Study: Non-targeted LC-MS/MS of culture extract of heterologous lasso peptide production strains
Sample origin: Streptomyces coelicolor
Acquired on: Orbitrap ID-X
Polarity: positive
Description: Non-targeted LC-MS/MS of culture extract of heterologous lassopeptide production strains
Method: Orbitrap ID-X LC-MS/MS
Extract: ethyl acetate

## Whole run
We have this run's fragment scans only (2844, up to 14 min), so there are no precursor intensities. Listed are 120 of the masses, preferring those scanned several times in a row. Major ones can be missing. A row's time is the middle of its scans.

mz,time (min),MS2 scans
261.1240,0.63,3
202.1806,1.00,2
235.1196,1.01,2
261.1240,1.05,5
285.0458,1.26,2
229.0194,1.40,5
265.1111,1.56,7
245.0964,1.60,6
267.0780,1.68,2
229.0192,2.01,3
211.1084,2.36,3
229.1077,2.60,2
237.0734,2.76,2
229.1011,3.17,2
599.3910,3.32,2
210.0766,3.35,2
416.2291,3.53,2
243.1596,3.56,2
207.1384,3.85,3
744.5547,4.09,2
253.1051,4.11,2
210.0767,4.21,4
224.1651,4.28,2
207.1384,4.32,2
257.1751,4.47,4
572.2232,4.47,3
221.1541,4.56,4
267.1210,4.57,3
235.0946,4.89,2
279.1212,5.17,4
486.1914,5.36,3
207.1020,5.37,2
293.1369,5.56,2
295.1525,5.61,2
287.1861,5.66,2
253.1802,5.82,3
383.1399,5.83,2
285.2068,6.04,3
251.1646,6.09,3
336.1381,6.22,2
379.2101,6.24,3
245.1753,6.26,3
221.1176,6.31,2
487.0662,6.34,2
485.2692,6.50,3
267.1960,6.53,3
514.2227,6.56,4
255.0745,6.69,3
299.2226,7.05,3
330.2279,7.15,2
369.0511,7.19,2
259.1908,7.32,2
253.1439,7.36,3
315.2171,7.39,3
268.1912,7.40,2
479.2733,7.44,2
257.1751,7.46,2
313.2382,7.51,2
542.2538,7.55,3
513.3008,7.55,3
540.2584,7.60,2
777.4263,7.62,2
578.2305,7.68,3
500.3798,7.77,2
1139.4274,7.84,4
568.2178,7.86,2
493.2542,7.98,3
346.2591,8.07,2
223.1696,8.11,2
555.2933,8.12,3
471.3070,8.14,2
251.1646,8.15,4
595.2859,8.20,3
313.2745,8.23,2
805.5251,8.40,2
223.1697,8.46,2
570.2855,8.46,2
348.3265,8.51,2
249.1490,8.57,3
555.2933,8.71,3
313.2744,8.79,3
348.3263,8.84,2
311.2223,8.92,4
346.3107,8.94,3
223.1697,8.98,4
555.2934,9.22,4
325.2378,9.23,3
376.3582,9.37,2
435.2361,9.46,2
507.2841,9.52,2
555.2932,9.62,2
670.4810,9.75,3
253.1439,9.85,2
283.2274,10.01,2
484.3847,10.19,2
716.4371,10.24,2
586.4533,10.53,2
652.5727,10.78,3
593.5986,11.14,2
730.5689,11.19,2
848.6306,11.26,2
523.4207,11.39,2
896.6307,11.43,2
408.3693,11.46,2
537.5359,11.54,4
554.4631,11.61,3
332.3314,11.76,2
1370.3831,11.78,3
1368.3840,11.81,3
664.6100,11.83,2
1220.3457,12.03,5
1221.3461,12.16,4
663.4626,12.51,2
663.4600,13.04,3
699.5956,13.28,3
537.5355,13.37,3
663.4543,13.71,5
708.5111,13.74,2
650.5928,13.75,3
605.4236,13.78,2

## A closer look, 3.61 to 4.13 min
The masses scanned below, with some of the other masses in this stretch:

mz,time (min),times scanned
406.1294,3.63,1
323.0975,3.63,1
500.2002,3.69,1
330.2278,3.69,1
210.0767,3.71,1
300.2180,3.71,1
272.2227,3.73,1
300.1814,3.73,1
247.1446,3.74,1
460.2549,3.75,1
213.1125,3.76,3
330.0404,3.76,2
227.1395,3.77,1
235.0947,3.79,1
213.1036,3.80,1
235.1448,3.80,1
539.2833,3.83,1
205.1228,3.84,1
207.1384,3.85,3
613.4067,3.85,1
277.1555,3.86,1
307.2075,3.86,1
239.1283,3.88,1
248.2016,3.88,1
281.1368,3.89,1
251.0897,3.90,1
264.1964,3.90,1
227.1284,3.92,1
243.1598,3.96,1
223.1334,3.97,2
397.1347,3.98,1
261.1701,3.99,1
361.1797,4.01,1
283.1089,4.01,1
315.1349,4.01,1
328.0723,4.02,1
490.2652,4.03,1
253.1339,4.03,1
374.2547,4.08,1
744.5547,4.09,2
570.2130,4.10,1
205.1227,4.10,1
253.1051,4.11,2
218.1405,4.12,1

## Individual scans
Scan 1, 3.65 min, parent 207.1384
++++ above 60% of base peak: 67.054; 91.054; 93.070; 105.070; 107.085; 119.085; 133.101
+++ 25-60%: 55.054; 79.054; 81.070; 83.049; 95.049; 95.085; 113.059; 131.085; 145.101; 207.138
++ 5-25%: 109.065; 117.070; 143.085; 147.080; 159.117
Fragment formulas: 105.070 C8H9+, 67.054 C5H7+. The ion is C13H19O2+. Estimated probability 1.00.

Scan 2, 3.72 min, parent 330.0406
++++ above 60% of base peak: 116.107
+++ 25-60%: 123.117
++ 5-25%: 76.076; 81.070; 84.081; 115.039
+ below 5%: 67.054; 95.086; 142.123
Fragments with one fitting formula: 123.117 C9H15+, 116.107 C6H14NO+, 84.081 C5H10N+, 81.070 C6H9+, 76.076 C3H10NO+.

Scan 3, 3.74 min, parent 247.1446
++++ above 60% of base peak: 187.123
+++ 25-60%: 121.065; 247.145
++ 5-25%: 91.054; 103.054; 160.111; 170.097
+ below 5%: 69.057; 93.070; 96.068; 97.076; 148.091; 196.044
Fragment formulas: 187.123 C12H15N2+, 170.097 C12H12N+, 121.065 C8H9O+, 103.054 C8H7+. The ion is C14H19N2O2+. Estimated probability 0.96. Class: Carboxylic acids and derivatives.

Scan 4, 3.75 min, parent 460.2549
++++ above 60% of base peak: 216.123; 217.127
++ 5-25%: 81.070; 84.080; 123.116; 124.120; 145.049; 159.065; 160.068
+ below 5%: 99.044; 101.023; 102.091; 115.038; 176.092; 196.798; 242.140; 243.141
Best ion formula, uncertain: C22H38NO9+. Estimated probability 0.75.

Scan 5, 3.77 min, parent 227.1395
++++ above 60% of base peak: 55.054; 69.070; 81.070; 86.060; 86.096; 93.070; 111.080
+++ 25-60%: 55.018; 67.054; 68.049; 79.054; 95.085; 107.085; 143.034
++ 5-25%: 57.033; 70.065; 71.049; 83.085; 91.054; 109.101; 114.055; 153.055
Assigned product ions: 111.080 C7H11O+, 86.096 C5H12N+, 86.060 C4H8NO+, 55.054 C4H7+. Best ion formula, uncertain: C11H19N2O3+. Estimated probability 0.87.
Chance of each structure for C11H18N2O3 [M+H]+: Amobarbital, CCC1(CCC(C)C)C(=O)N=C(O)NC1=O (32%); pentobarbital, CCCC(C)C1(CC)C(=O)NC(=O)NC1=O (18%); not listed (50%)

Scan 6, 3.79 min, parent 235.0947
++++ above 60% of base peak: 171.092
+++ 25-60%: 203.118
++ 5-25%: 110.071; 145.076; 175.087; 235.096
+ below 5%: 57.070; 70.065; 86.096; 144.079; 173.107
The ion is C11H16NaO4+. This ion alone may not settle the call. Much of the strong signal is not assigned to this ion.

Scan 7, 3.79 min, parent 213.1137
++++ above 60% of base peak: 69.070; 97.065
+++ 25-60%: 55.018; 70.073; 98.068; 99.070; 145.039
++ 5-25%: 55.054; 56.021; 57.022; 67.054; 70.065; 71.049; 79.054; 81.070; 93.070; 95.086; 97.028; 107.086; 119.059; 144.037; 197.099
Neutral losses: C5H8O4 to 81.070, C6H10O4 to 67.054. Fragments with one fitting formula: 97.065 C6H9O+, 95.086 C7H11+, 69.070 C5H9+, 55.054 C4H7+, 55.018 C3H3O+.

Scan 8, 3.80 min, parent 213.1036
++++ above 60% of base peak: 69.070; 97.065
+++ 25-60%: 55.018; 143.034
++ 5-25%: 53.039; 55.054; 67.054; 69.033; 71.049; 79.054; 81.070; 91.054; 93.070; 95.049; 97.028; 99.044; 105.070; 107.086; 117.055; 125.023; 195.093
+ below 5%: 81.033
Best ion formula, uncertain: C13H13N2O+. A better scan would help confirm this. Estimated probability 0.78.

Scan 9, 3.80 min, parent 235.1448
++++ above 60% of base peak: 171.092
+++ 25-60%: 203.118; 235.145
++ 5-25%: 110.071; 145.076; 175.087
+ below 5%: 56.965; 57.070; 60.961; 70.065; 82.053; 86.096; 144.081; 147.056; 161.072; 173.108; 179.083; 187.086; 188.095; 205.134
Fragments: 203.118 C12H15N2O+, 171.092 C11H11N2+. The ion is C13H19N2O2+. Estimated probability 0.95.

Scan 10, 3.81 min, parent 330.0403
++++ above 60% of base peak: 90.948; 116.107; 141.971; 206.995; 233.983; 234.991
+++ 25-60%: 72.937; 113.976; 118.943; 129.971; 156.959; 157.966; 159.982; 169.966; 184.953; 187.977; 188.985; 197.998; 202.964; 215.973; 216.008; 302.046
Reads as inorganic or metal-containing ion. Estimated probability 0.65.

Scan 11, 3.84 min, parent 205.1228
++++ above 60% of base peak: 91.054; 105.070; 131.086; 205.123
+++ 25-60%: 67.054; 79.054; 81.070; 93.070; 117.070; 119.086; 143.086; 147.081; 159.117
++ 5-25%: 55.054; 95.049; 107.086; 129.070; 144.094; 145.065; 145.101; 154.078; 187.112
Fragments: 131.086 C10H11+, 105.070 C8H9+, 91.054 C7H7+. The ion is C13H17O2+. Estimated probability 1.00.
Chance of each structure for C13H18O3 [M+H-H2O]+: Harzianolide, CC=CC=CCC1=C(CC(C)O)C(=O)OC1 (9%); CC12C=CC3(OO1)C(C)(C)CC=CC3(C)O2 (4%); not listed (87%)

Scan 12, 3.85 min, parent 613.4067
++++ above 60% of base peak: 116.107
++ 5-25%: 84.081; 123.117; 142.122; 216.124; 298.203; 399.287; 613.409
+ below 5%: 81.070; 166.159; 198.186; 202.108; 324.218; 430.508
Fragments: 123.117 C9H15+, 116.107 C6H14NO+, 84.081 C5H10N+. C32H57N2O9+; most likely C32H56N2O9 as [M+H]+. No structure assigned. Estimated probability 0.78.

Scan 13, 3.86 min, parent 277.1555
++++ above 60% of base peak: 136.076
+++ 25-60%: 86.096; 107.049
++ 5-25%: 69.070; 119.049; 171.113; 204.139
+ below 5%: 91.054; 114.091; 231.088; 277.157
[M+H]+ of Cyclo(Tyr-Leu) (C15H20N2O3); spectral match. C1(CC(C)C)NC(=O)C(Cc2ccc(O)cc2)NC1=O Regioisomers cannot be ruled out by MS2.

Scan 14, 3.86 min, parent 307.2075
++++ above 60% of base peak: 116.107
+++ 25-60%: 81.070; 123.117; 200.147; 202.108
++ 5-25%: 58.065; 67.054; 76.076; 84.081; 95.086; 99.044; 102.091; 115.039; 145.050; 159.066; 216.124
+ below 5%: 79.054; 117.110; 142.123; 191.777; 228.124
Fragments with one fitting formula: 123.117 C9H15+, 102.091 C5H12NO+, 84.081 C5H10N+, 81.070 C6H9+, 76.076 C3H10NO+.

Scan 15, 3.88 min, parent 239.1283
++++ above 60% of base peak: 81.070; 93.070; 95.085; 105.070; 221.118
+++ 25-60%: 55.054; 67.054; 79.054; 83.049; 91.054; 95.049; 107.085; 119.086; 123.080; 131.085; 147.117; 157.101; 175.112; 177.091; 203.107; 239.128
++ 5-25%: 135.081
Peaks explained: 221.118 C13H17O3+, 105.070 C8H9+. C13H19O4+; most likely C13H18O4 as [M+H]+. No structure assigned. Estimated probability 0.84.

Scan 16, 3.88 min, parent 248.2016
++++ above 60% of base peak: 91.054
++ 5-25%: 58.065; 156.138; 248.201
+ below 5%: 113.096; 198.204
Assigned ions: 156.138 C9H18NO+, 91.054 C7H7+, 58.065 C3H8N+. C16H26NO+; most likely C16H26NO as [M]+. No structure assigned. Estimated probability 0.86. Class: Benzene and substituted derivatives.
Chance of each structure for C16H26NO [M]+: CC(=O)CCCCC[N+](C)(C)Cc1ccccc1 (in silico) (23%); not listed (77%)

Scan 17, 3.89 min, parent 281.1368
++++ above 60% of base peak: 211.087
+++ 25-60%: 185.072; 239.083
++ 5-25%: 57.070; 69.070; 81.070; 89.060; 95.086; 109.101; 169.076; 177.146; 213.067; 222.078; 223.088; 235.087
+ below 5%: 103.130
Fragments with one fitting formula: 109.101 C8H13+, 95.086 C7H11+, 89.060 C4H9O2+, 81.070 C6H9+, 69.070 C5H9+.

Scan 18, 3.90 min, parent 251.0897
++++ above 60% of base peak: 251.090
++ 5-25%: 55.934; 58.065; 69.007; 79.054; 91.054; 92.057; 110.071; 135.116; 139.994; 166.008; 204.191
Neutral losses: C2H8NO4P to 110.071. Fragments with one fitting formula: 110.071 C5H8N3+, 91.054 C7H7+, 79.054 C6H7+, 58.065 C3H8N+.

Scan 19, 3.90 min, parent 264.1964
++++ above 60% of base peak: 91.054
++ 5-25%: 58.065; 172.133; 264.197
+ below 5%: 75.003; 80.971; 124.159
Fragment formulas: 172.133 C9H18NO2+, 91.054 C7H7+, 58.065 C3H8N+. C16H26NO2+; most likely C16H26NO2 as [M]+. No structure assigned. Estimated probability 0.91. Class: Benzene and substituted derivatives.
Chance of each structure for C16H26NO2 [M]+: C[N+](C)(CCCCCCC(=O)O)Cc1ccccc1 (in silico) (18%); not listed (82%)

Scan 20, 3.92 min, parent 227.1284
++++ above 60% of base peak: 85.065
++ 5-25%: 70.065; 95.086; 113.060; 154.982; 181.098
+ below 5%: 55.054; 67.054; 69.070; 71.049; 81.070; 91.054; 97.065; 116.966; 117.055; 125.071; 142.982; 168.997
Fragments with one fitting formula: 113.060 C6H9O2+, 95.086 C7H11+, 85.065 C5H9O+, 70.065 C4H8N+.

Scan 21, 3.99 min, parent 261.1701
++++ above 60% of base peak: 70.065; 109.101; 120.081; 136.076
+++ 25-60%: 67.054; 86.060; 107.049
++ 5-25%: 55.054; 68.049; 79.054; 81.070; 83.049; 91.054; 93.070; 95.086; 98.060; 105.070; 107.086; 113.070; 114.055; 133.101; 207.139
Fragments with one fitting formula: 136.076 C8H10NO+, 120.081 C8H10N+, 109.101 C8H13+, 70.065 C4H8N+, 67.054 C5H7+.

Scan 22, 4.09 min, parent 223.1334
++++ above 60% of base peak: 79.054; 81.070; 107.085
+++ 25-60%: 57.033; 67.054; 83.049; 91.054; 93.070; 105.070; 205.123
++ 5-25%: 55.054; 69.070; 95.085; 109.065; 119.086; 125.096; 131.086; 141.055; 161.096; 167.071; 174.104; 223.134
The ion is C13H19O3+. Estimated probability 0.99.

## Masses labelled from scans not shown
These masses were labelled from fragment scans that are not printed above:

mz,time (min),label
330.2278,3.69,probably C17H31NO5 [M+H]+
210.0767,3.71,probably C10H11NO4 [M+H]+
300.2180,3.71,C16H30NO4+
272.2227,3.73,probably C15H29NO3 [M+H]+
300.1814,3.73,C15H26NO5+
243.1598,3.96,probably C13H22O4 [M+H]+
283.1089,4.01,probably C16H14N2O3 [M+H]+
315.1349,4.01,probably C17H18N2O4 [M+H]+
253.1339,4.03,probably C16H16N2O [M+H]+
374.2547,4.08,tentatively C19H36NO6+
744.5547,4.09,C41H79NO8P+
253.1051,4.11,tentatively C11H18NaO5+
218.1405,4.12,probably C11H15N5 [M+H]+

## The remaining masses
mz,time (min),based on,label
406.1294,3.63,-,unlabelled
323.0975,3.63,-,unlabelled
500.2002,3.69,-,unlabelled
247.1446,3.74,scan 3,C14H19N2O2+
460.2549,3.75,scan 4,tentatively C22H38NO9+
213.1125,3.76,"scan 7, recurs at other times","unlabelled (perhaps background, or a peak's tail)"
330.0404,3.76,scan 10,probably an inorganic or metal-containing ion
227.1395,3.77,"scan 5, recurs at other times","tentatively C11H19N2O3+ (perhaps background, or a peak's tail)"
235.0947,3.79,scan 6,probably C11H16NaO4+ (the spectrum may be mixed)
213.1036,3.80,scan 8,tentatively C13H13N2O+
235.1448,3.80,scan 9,C13H19N2O2+
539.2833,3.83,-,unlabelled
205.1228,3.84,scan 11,C13H17O2+
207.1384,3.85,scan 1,C13H19O2+
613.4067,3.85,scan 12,probably C32H56N2O9 [M+H]+
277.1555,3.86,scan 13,"putatively Cyclo(Tyr-Leu) or an isomer, C15H20N2O3 [M+H]+"
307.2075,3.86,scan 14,unlabelled
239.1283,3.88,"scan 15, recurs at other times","probably C13H18O4 [M+H]+ (perhaps background, or a peak's tail)"
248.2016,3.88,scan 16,probably C16H26NO [M]+
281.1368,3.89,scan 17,unlabelled
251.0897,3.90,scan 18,unlabelled
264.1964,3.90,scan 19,probably C16H26NO2 [M]+
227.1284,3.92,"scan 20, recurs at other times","unlabelled (perhaps background, or a peak's tail)"
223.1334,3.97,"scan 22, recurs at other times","C13H19O3+ (perhaps background, or a peak's tail)"
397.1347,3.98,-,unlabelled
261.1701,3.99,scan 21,unlabelled
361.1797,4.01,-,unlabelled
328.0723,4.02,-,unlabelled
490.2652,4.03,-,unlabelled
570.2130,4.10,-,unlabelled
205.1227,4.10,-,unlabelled